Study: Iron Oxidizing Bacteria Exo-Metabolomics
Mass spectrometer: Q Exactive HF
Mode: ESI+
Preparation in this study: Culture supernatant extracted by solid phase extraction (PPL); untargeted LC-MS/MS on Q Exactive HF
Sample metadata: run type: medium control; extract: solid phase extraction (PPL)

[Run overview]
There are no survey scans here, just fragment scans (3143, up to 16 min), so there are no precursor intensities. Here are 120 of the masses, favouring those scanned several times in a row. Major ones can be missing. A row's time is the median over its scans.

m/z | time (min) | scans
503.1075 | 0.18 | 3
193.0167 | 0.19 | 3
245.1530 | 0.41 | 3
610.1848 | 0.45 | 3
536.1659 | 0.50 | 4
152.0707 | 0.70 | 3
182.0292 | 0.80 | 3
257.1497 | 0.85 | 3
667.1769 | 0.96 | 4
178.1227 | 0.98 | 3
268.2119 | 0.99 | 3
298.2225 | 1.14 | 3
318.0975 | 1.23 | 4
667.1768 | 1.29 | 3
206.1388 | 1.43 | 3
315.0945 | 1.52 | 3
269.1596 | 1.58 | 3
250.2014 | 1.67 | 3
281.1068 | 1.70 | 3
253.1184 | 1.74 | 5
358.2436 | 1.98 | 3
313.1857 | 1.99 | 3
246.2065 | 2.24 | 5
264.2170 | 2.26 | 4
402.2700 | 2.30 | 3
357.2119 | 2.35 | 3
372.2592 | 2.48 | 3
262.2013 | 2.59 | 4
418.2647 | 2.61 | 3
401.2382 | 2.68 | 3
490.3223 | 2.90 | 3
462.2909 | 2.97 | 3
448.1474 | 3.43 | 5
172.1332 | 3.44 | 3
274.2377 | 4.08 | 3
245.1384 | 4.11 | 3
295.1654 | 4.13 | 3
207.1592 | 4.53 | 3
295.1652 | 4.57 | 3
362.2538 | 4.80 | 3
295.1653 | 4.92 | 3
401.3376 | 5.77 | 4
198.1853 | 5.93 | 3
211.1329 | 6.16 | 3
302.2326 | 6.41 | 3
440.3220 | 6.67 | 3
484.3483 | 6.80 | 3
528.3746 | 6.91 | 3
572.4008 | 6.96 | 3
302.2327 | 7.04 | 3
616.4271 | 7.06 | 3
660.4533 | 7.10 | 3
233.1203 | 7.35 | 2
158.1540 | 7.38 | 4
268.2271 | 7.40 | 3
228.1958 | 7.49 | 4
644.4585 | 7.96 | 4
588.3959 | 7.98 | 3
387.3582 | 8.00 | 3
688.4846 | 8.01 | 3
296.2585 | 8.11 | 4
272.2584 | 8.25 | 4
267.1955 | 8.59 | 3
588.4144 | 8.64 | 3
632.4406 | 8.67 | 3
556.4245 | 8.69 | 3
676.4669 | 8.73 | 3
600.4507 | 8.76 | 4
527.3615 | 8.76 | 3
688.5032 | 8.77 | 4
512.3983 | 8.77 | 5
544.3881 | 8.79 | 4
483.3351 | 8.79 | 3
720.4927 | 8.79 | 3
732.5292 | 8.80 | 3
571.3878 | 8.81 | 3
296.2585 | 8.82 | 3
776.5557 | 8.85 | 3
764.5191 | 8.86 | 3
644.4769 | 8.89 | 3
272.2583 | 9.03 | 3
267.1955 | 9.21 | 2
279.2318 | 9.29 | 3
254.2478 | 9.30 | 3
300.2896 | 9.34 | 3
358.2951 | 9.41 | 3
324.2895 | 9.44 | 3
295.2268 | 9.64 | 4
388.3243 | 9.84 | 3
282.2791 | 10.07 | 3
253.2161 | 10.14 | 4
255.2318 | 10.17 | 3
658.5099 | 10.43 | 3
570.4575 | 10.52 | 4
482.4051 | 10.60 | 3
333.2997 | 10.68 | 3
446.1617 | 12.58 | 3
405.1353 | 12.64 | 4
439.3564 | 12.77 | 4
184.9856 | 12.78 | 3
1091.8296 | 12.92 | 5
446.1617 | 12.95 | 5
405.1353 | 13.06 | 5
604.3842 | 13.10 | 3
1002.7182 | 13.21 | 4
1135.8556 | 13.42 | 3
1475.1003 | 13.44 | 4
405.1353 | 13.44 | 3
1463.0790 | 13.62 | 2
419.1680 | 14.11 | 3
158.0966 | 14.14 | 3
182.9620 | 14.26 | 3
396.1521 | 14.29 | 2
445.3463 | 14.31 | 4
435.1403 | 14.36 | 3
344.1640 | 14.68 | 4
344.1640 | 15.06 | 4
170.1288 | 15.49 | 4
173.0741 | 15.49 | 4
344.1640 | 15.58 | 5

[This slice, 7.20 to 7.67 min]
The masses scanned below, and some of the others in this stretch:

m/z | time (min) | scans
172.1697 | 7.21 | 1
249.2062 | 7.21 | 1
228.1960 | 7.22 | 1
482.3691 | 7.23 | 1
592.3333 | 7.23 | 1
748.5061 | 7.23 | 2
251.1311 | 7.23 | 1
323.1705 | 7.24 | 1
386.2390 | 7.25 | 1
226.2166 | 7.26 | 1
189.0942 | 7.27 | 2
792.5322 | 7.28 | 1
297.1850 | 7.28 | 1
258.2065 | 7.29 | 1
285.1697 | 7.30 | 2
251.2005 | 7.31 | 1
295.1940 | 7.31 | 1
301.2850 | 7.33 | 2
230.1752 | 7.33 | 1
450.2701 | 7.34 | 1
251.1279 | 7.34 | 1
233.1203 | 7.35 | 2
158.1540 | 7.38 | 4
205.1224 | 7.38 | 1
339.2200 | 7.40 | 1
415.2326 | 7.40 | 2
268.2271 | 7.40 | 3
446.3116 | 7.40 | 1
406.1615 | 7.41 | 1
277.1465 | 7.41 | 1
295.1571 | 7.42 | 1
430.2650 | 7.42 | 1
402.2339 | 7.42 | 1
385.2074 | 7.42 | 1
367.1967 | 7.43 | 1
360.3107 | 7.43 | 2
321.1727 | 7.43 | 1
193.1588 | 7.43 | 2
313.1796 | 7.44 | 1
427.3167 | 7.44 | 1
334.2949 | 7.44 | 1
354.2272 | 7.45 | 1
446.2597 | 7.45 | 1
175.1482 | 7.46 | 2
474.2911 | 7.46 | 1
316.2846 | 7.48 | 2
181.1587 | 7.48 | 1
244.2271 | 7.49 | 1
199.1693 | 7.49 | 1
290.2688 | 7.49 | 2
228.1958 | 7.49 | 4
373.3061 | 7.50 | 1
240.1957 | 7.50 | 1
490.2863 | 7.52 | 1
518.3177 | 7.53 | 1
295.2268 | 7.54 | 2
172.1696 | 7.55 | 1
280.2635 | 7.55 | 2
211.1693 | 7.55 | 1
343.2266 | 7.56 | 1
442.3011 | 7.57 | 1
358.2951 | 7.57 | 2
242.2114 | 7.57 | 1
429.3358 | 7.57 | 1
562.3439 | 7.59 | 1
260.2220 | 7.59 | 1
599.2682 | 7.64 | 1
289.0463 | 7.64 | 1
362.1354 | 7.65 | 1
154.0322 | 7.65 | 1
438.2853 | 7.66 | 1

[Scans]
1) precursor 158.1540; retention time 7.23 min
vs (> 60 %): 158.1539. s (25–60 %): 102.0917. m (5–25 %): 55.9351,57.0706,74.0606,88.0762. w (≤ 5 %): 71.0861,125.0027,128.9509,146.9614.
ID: C9H20NO+; most likely C9H19NO as [M+H]+. No structure assigned. (p = 0.93).
Fragment ions:
m/z 158.1539 C9H20NO+ (precursor)
m/z 102.0917 C5H12NO+ loss of C4H8
m/z 88.0762 C4H10NO+ loss of C5H10
m/z 74.0606 C3H8NO+ loss of C6H12
m/z 71.0861 C5H11+ loss of C4H9NO
m/z 57.0706 C4H9+

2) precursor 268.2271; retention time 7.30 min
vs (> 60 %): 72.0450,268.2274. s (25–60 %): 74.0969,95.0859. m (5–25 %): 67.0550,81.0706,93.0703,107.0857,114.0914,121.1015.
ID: The ion is C16H30NO2+. (p = 0.99). Likely class: Fatty Acyls.
Fragment ions:
m/z 268.2274 C16H30NO2+ (precursor)
m/z 121.1015 C9H13+
m/z 114.0914 C6H12NO+
m/z 107.0857 C8H11+
m/z 95.0859 C7H11+
m/z 93.0703 C7H9+
m/z 81.0706 C6H9+
m/z 74.0969 C4H12N+
m/z 72.0450 C3H6NO+
m/z 67.0550 C5H7+

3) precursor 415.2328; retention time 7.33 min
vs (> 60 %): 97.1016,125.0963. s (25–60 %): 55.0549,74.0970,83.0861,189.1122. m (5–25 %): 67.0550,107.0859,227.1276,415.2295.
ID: The ion is C21H35O8+. (p = 0.94).
Fragment ions:
m/z 415.2295 C21H35O8+ (precursor)
m/z 227.1276 C12H19O4+
m/z 189.1122 C9H17O4+
m/z 125.0963 C8H13O+
m/z 107.0859 C8H11+
m/z 97.1016 C7H13+
m/z 83.0861 C6H11+
m/z 67.0550 C5H7+
m/z 55.0549 C4H7+

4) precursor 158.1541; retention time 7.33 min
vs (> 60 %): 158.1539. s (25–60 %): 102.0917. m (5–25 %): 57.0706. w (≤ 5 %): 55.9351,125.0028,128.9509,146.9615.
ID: C9H20NO+; most likely C9H19NO as [M+H]+. No structure assigned. (p = 0.96).
Fragment ions:
m/z 158.1539 C9H20NO+ (precursor)
m/z 102.0917 C5H12NO+ loss of C4H8
m/z 57.0706 C4H9+

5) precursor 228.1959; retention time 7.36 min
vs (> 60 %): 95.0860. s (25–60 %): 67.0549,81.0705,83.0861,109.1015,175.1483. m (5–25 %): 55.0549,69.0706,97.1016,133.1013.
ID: The ion is C13H26NO2+. (p = 1.00). Likely class: Fatty Acyls.
Fragment ions:
m/z 175.1483 C13H19+ loss of 2 H2O + NH3
m/z 133.1013 C10H13+
m/z 109.1015 C8H13+
m/z 97.1016 C7H13+
m/z 95.0860 C7H11+
m/z 83.0861 C6H11+
m/z 81.0705 C6H9+
m/z 69.0706 C5H9+
m/z 67.0549 C5H7+
m/z 55.0549 C4H7+

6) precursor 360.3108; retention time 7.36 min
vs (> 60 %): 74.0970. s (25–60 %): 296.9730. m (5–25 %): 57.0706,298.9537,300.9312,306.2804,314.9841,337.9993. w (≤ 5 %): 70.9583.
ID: Best ion formula, uncertain: C20H42NO4+. (p = 0.81).
Fragment ions:
m/z 306.2804 C20H36NO+ loss of 3 H2O
m/z 74.0970 C4H12N+
m/z 57.0706 C4H9+

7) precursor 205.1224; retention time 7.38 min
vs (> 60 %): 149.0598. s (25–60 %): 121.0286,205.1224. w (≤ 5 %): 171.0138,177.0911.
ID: The ion is C13H17O2+. (p = 0.99). Likely class: Organooxygen compounds. May be an in-source fragment.
Fragment ions:
m/z 205.1224 C13H17O2+ (precursor)
m/z 149.0598 C9H9O2+ loss of C4H8
m/z 121.0286 C7H5O2+ loss of C6H12

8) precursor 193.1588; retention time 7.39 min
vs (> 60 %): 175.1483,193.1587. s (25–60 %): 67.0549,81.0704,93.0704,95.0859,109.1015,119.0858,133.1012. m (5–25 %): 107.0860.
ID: The ion is C13H21O+. May be an in-source fragment. (p = 1.00).
Fragment ions:
m/z 193.1587 C13H21O+ (precursor)
m/z 175.1483 C13H19+ loss of H2O
m/z 133.1012 C10H13+ loss of C3H8O
m/z 119.0858 C9H11+ loss of C4H10O
m/z 109.1015 C8H13+ loss of C5H8O
m/z 107.0860 C8H11+ loss of C5H10O
m/z 95.0859 C7H11+ loss of C6H10O
m/z 93.0704 C7H9+
m/z 81.0704 C6H9+
m/z 67.0549 C5H7+

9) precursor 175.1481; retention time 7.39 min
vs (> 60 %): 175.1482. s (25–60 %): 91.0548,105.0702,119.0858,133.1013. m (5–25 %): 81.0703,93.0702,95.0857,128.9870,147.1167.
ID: The ion is C13H19+. May be an in-source fragment. (p = 1.00).
Fragment ions:
m/z 175.1482 C13H19+ (precursor)
m/z 147.1167 C11H15+ loss of C2H4
m/z 133.1013 C10H13+ loss of C3H6
m/z 119.0858 C9H11+ loss of C4H8
m/z 105.0702 C8H9+ loss of C5H10
m/z 95.0857 C7H11+ loss of C6H8
m/z 93.0702 C7H9+ loss of C6H10
m/z 91.0548 C7H7+ loss of C6H12
m/z 81.0703 C6H9+ loss of C7H10

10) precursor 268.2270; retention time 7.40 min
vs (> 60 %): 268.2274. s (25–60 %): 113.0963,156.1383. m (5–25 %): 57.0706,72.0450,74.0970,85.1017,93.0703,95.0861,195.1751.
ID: The ion is C16H30NO2+. (p = 0.94).
Fragment ions:
m/z 268.2274 C16H30NO2+ (precursor)
m/z 195.1751 C13H23O+ loss of C3H7NO
m/z 156.1383 C9H18NO+
m/z 113.0963 C7H13O+
m/z 95.0861 C7H11+
m/z 93.0703 C7H9+
m/z 85.1017 C6H13+
m/z 74.0970 C4H12N+
m/z 72.0450 C3H6NO+
m/z 57.0706 C4H9+

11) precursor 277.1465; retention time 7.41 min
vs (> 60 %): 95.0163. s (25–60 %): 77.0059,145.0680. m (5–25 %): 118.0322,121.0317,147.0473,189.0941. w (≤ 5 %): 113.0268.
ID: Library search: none. Formula candidates: C13H25O4S+, score 0.30.

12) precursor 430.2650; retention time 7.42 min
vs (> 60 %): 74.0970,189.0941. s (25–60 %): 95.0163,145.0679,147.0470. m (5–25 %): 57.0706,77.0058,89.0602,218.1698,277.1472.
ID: Best ion formula, uncertain: C18H40NO10+. This spectrum alone may not be enough to confirm it. Some main peaks are unassigned, so the spectrum may be mixed.

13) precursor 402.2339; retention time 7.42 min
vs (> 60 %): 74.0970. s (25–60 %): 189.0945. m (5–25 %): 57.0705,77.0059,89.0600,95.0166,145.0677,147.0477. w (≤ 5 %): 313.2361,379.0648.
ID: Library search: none. No confident formula. Low-mass fragments fit 89.0600 C4H9O2+, 74.0970 C4H12N+, 57.0705 C4H9+.

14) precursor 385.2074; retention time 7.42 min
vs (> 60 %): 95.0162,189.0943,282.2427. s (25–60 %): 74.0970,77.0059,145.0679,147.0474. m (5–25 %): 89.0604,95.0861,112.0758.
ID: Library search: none. No confident formula. Low-mass fragments fit 112.0758 C6H10NO+, 95.0861 C7H11+, 89.0604 C4H9O2+, 74.0970 C4H12N+. Commonly read as 89.0604 (polyethylene glycol unit), though other structures fit.

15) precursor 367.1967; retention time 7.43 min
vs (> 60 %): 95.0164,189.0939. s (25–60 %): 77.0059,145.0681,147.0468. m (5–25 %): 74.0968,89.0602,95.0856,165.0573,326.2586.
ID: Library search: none. No confident formula. Low-mass fragments fit 95.0856 C7H11+, 89.0602 C4H9O2+, 74.0968 C4H12N+. Commonly read as 89.0602 (polyethylene glycol unit), though other structures fit.

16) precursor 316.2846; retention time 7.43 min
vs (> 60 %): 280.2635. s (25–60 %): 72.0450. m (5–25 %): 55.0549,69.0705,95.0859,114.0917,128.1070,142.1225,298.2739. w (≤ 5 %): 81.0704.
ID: The ion is C18H38NO3+. (p = 0.99).
Fragment ions:
m/z 280.2635 C18H34NO+ loss of 2 H2O
m/z 142.1225 C8H16NO+
m/z 128.1070 C7H14NO+
m/z 114.0917 C6H12NO+
m/z 95.0859 C7H11+
m/z 81.0704 C6H9+
m/z 72.0450 C3H6NO+
m/z 69.0705 C5H9+
m/z 55.0549 C4H7+

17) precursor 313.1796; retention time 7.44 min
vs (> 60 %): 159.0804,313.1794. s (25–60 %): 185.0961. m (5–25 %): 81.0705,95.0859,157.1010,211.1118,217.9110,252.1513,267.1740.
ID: C20H25O3+; most likely C20H24O3 as [M+H]+. No structure assigned. (p = 0.79). Likely class: Prenol lipids.
Fragment ions:
m/z 313.1794 C20H25O3+ (precursor)
m/z 211.1118 C15H15O+
m/z 185.0961 C13H13O+
m/z 159.0804 C11H11O+
m/z 157.1010 C12H13+
m/z 95.0859 C7H11+
m/z 81.0705 C6H9+
Chance of each structure:
C=C(C)c1ccc2c(c1)C(=O)CC1C(C)(C(=O)O)CCCC21C as [M+H]+ (in silico) 0.09
15-Hydroxy-7-oxodehydroabietic acid, CC(C)(O)c1ccc2c(c1)C(=O)CC1C(C)(C(=O)O)CCCC21C as [M+H-H2O]+ 0.08
something else 0.83

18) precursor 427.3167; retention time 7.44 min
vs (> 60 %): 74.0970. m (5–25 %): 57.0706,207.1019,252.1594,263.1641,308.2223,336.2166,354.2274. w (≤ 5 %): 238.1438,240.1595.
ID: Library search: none. Formula candidates: C23H43N2O5+, score 0.20. Low-mass fragments fit 74.0970 C4H12N+.

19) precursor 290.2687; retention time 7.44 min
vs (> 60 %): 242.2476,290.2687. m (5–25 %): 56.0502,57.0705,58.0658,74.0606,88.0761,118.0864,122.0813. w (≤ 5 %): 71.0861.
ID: C16H36NO3+; most likely C16H35NO3 as [M+H]+. No structure assigned. (p = 0.90). Likely class: Organonitrogen compounds.
Fragment ions:
m/z 290.2687 C16H36NO3+ (precursor)
m/z 122.0813 C4H12NO3+
m/z 118.0864 C5H12NO2+
m/z 88.0761 C4H10NO+
m/z 74.0606 C3H8NO+
m/z 71.0861 C5H11+
m/z 58.0658 C3H8N+
m/z 57.0705 C4H9+
m/z 56.0502 C3H6N+
Chance of each structure for C16H35NO3 [M+H]+:
N,N-bis(2-hydroxyethyl)dodecan-1-amine oxide, CCCCCCCCCCCC[N+]([O-])(CCO)CCO 0.49
something else 0.51

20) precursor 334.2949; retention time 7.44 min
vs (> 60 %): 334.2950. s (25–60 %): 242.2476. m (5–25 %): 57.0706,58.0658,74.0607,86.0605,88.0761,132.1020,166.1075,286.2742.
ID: C18H40NO4+; most likely C18H39NO4 as [M+H]+. No structure assigned. (p = 0.94). Likely class: Organonitrogen compounds.
Fragment ions:
m/z 334.2950 C18H40NO4+ (precursor)
m/z 286.2742 C17H36NO2+ loss of CH4O2
m/z 166.1075 C6H16NO4+
m/z 132.1020 C6H14NO2+
m/z 88.0761 C4H10NO+
m/z 86.0605 C4H8NO+
m/z 74.0607 C3H8NO+
m/z 58.0658 C3H8N+
m/z 57.0706 C4H9+
Chance of each structure for C18H39NO4 [M+H]+:
CCCCCCCCCCCC[N+]([O-])(CCO)CCOCCO (in silico) 0.12
3-[2,3-dihydroxypropyl(dodecyl)amino]propane-1,2-diol, CCCCCCCCCCCCN(CC(O)CO)CC(O)CO 0.11
something else 0.77

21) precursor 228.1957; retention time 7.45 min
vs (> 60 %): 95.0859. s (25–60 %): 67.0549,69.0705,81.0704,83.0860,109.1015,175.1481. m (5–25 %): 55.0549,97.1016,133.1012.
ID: The ion is C13H26NO2+. (p = 1.00). Likely class: Fatty Acyls.
Fragment ions:
m/z 175.1481 C13H19+ loss of 2 H2O + NH3
m/z 133.1012 C10H13+
m/z 109.1015 C8H13+
m/z 97.1016 C7H13+
m/z 95.0859 C7H11+
m/z 83.0860 C6H11+
m/z 81.0704 C6H9+
m/z 69.0705 C5H9+
m/z 67.0549 C5H7+
m/z 55.0549 C4H7+

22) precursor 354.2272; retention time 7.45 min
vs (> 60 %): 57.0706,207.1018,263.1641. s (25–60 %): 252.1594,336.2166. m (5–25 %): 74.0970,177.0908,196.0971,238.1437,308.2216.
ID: C19H32NO5+; most likely C19H31NO5 as [M+H]+. No structure assigned. (p = 0.84).
Fragment ions:
m/z 263.1641 C16H23O3+ loss of C3H9NO2
m/z 252.1594 C14H22NO3+
m/z 238.1437 C13H20NO3+
m/z 207.1018 C12H15O3+
m/z 196.0971 C10H14NO3+
m/z 177.0908 C11H13O2+
m/z 74.0970 C4H12N+
m/z 57.0706 C4H9+

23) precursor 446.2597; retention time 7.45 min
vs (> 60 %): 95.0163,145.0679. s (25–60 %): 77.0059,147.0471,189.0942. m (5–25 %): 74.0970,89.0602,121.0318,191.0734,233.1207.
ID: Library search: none. No confident formula. Low-mass fragments fit 89.0602 C4H9O2+, 74.0970 C4H12N+.

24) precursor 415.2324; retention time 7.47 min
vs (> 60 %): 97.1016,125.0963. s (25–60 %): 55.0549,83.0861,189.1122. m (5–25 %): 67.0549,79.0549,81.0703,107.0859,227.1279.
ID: The ion is C21H35O8+. (p = 0.94).
Fragment ions:
m/z 227.1279 C12H19O4+
m/z 189.1122 C9H17O4+
m/z 125.0963 C8H13O+
m/z 107.0859 C8H11+
m/z 97.1016 C7H13+
m/z 83.0861 C6H11+
m/z 81.0703 C6H9+
m/z 79.0549 C6H7+
m/z 67.0549 C5H7+
m/z 55.0549 C4H7+

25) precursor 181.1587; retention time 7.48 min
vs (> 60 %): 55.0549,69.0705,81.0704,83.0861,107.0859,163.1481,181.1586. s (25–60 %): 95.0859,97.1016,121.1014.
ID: The ion is C12H21O+. (p = 1.00).
Fragment ions:
m/z 181.1586 C12H21O+ (precursor)
m/z 163.1481 C12H19+ loss of H2O
m/z 121.1014 C9H13+ loss of C3H8O
m/z 107.0859 C8H11+ loss of C4H10O
m/z 97.1016 C7H13+ loss of C5H8O
m/z 95.0859 C7H11+ loss of C5H10O
m/z 83.0861 C6H11+ loss of C6H10O
m/z 81.0704 C6H9+
m/z 69.0705 C5H9+
m/z 55.0549 C4H7+

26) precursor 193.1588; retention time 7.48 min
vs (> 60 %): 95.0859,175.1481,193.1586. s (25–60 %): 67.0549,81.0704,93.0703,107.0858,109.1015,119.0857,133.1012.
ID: The ion is C13H21O+. May be an in-source fragment. (p = 1.00).
Fragment ions:
m/z 193.1586 C13H21O+ (precursor)
m/z 175.1481 C13H19+ loss of H2O
m/z 133.1012 C10H13+ loss of C3H8O
m/z 119.0857 C9H11+ loss of C4H10O
m/z 109.1015 C8H13+ loss of C5H8O
m/z 107.0858 C8H11+ loss of C5H10O
m/z 95.0859 C7H11+ loss of C6H10O
m/z 93.0703 C7H9+
m/z 81.0704 C6H9+
m/z 67.0549 C5H7+

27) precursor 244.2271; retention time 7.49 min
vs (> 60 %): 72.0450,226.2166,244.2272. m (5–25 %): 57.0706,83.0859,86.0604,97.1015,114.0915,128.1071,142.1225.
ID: C14H30NO2+; most likely C14H29NO2 as [M+H]+. No structure assigned. (p = 0.87). Likely class: Fatty Acyls.
Fragment ions:
m/z 244.2272 C14H30NO2+ (precursor)
m/z 226.2166 C14H28NO+ loss of H2O
m/z 142.1225 C8H16NO+
m/z 128.1071 C7H14NO+
m/z 114.0915 C6H12NO+
m/z 97.1015 C7H13+
m/z 86.0604 C4H8NO+
m/z 83.0859 C6H11+
m/z 72.0450 C3H6NO+
m/z 57.0706 C4H9+
Chance of each structure for C14H29NO2 [M+H]+:
12-hydroxy-N,N-dimethyldodecanamide, CN(C)C(=O)CCCCCCCCCCCO 0.21
something else 0.79

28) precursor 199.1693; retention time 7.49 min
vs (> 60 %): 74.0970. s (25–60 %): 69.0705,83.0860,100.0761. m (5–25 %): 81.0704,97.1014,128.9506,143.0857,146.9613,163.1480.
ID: The ion is C12H23O2+.

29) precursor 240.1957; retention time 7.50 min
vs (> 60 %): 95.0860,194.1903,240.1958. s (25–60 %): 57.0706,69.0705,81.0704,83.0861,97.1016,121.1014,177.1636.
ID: The ion is C14H26NO2+. (p = 1.00).
Fragment ions:
m/z 240.1958 C14H26NO2+ (precursor)
m/z 194.1903 C13H24N+ loss of CH2O2
m/z 177.1636 C13H21+ loss of CH5NO2
m/z 121.1014 C9H13+
m/z 97.1016 C7H13+
m/z 95.0860 C7H11+
m/z 83.0861 C6H11+
m/z 81.0704 C6H9+
m/z 69.0705 C5H9+
m/z 57.0706 C4H9+
Chance of each structure:
14-amino-14-oxotetradecanoic acid, NC(=O)CCCCCCCCCCCCC(=O)O as [M+H-H2O]+ (in silico) 0.11
azacyclopentadecane-2,15-dione, O=C1CCCCCCCCCCCCC(=O)N1 as [M+H]+ 0.09
13-cyanotridecanoic acid, N#CCCCCCCCCCCCCC(=O)O as [M+H]+ 0.05
something else 0.75

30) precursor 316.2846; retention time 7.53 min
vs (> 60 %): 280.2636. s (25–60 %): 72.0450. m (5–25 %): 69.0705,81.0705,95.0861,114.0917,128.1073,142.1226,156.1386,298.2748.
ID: The ion is C18H38NO3+. (p = 0.99).
Fragment ions:
m/z 298.2748 C18H36NO2+ loss of H2O
m/z 280.2636 C18H34NO+ loss of 2 H2O
m/z 156.1386 C9H18NO+
m/z 142.1226 C8H16NO+
m/z 128.1073 C7H14NO+
m/z 114.0917 C6H12NO+
m/z 95.0861 C7H11+
m/z 81.0705 C6H9+
m/z 72.0450 C3H6NO+
m/z 69.0705 C5H9+

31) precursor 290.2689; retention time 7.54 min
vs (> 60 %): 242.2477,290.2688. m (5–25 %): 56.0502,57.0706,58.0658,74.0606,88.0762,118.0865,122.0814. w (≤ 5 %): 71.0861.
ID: C16H36NO3+; most likely C16H35NO3 as [M+H]+. No structure assigned. (p = 0.90). Likely class: Organonitrogen compounds.
Fragment ions:
m/z 290.2688 C16H36NO3+ (precursor)
m/z 242.2477 C15H32NO+ loss of CH4O2
m/z 122.0814 C4H12NO3+
m/z 118.0865 C5H12NO2+
m/z 88.0762 C4H10NO+
m/z 74.0606 C3H8NO+
m/z 71.0861 C5H11+
m/z 58.0658 C3H8N+
m/z 57.0706 C4H9+
m/z 56.0502 C3H6N+
Chance of each structure for C16H35NO3 [M+H]+:
N,N-bis(2-hydroxyethyl)dodecan-1-amine oxide, CCCCCCCCCCCC[N+]([O-])(CCO)CCO 0.49
something else 0.51

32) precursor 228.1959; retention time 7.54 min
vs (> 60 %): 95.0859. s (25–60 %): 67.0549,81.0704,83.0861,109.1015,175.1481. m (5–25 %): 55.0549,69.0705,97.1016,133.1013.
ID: The ion is C13H26NO2+. (p = 1.00). Likely class: Fatty Acyls.
Fragment ions:
m/z 175.1481 C13H19+ loss of 2 H2O + NH3
m/z 133.1013 C10H13+
m/z 109.1015 C8H13+
m/z 97.1016 C7H13+
m/z 95.0859 C7H11+
m/z 83.0861 C6H11+
m/z 81.0704 C6H9+
m/z 69.0705 C5H9+
m/z 67.0549 C5H7+
m/z 55.0549 C4H7+

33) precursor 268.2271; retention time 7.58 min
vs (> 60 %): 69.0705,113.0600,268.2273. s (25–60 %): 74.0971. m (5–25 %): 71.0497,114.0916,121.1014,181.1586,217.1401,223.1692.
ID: The ion is C16H30NO2+. (p = 0.93).
Fragment ions:
m/z 268.2273 C16H30NO2+ (precursor)
m/z 223.1692 C14H23O2+ loss of C2H7N
m/z 181.1586 C12H21O+ loss of C4H9NO
m/z 121.1014 C9H13+
m/z 114.0916 C6H12NO+
m/z 113.0600 C6H9O2+
m/z 74.0971 C4H12N+
m/z 71.0497 C4H7O+
m/z 69.0705 C5H9+

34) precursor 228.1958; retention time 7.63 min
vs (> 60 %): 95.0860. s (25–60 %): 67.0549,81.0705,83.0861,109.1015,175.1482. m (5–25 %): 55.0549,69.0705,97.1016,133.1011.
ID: The ion is C13H26NO2+. (p = 1.00). Likely class: Fatty Acyls.
Fragment ions:
m/z 175.1482 C13H19+ loss of 2 H2O + NH3
m/z 133.1011 C10H13+
m/z 109.1015 C8H13+
m/z 97.1016 C7H13+
m/z 95.0860 C7H11+
m/z 83.0861 C6H11+
m/z 81.0705 C6H9+
m/z 69.0705 C5H9+
m/z 67.0549 C5H7+
m/z 55.0549 C4H7+

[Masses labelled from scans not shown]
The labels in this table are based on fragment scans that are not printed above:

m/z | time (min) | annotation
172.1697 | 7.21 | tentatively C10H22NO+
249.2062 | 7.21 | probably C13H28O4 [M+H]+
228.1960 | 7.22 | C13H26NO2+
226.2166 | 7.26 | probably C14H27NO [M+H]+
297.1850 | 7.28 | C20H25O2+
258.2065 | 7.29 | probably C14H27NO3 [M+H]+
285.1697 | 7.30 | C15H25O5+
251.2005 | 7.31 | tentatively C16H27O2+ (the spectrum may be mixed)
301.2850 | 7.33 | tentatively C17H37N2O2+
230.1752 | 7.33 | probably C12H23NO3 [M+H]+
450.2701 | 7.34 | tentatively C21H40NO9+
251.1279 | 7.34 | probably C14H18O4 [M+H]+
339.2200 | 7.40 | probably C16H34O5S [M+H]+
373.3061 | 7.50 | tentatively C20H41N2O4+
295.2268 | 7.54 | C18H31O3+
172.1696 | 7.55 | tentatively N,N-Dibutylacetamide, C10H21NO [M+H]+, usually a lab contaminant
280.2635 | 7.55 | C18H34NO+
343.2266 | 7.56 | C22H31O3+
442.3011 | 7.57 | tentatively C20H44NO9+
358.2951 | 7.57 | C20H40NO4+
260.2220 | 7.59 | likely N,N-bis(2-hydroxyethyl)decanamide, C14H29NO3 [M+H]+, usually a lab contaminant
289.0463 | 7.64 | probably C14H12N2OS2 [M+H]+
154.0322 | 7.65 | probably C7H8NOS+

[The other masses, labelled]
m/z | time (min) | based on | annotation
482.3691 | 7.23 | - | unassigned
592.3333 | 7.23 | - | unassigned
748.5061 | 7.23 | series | likely a PEG-type polymer or detergent, in a series 44.026 Da apart in neutral mass
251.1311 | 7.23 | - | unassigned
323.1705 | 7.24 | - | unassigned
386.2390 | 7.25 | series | likely a PEG-type polymer or detergent, in a series 44.026 Da apart in neutral mass
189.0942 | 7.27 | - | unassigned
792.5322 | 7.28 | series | likely a PEG-type polymer or detergent, in a series 44.026 Da apart in neutral mass
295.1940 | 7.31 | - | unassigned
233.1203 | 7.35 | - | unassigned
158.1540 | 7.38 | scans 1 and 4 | probably C9H19NO [M+H]+
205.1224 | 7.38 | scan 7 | C13H17O2+
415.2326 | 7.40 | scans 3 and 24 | C21H35O8+
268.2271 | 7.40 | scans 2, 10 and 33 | C16H30NO2+
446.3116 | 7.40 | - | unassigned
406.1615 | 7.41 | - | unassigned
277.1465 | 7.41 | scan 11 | unassigned
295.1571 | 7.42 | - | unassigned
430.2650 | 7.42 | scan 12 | tentatively C18H40NO10+ (the spectrum may be mixed), in a PEG-type series, so probably a contaminant
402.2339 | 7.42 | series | likely a PEG-type polymer or detergent, in a series 44.026 Da apart in neutral mass
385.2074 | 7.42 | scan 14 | unassigned
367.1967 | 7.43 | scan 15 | unassigned
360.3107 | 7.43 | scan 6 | tentatively C20H42NO4+
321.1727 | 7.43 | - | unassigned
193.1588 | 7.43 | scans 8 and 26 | C13H21O+
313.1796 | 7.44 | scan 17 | probably C20H24O3 [M+H]+
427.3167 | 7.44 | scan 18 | unassigned
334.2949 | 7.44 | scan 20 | probably C18H39NO4 [M+H]+
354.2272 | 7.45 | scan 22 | probably C19H31NO5 [M+H]+
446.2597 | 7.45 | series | likely a PEG-type polymer or detergent, in a series 44.026 Da apart in neutral mass
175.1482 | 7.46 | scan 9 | C13H19+
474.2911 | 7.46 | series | likely a PEG-type polymer or detergent, in a series 44.026 Da apart in neutral mass
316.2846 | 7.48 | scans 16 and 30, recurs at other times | C18H38NO3+ (perhaps background, or a peak's tail)
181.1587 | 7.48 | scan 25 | C12H21O+
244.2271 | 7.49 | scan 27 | probably C14H29NO2 [M+H]+
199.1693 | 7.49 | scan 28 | probably C12H23O2+
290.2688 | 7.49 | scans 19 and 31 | probably C16H35NO3 [M+H]+
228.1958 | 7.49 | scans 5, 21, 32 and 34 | C13H26NO2+
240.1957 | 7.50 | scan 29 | C14H26NO2+
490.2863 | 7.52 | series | likely a PEG-type polymer or detergent, in a series 44.026 Da apart in neutral mass
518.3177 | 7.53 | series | likely a PEG-type polymer or detergent, in a series 44.026 Da apart in neutral mass
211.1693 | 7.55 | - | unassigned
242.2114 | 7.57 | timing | probably [M+H-H2O]+ of the molecule that gives 260.2220 (likely N,N-bis(2-hydroxyethyl)decanamide), usually a lab contaminant
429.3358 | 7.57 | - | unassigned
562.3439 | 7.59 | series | likely a PEG-type polymer or detergent, in a series 44.026 Da apart in neutral mass
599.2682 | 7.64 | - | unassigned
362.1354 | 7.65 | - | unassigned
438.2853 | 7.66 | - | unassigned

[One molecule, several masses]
- At 7.59 min, 2 masses probably come from one molecule, likely N,N-bis(2-hydroxyethyl)decanamide (C14H29NO3), usually a lab contaminant: 260.2220 [M+H]+ and 242.2114 [M+H-H2O]+.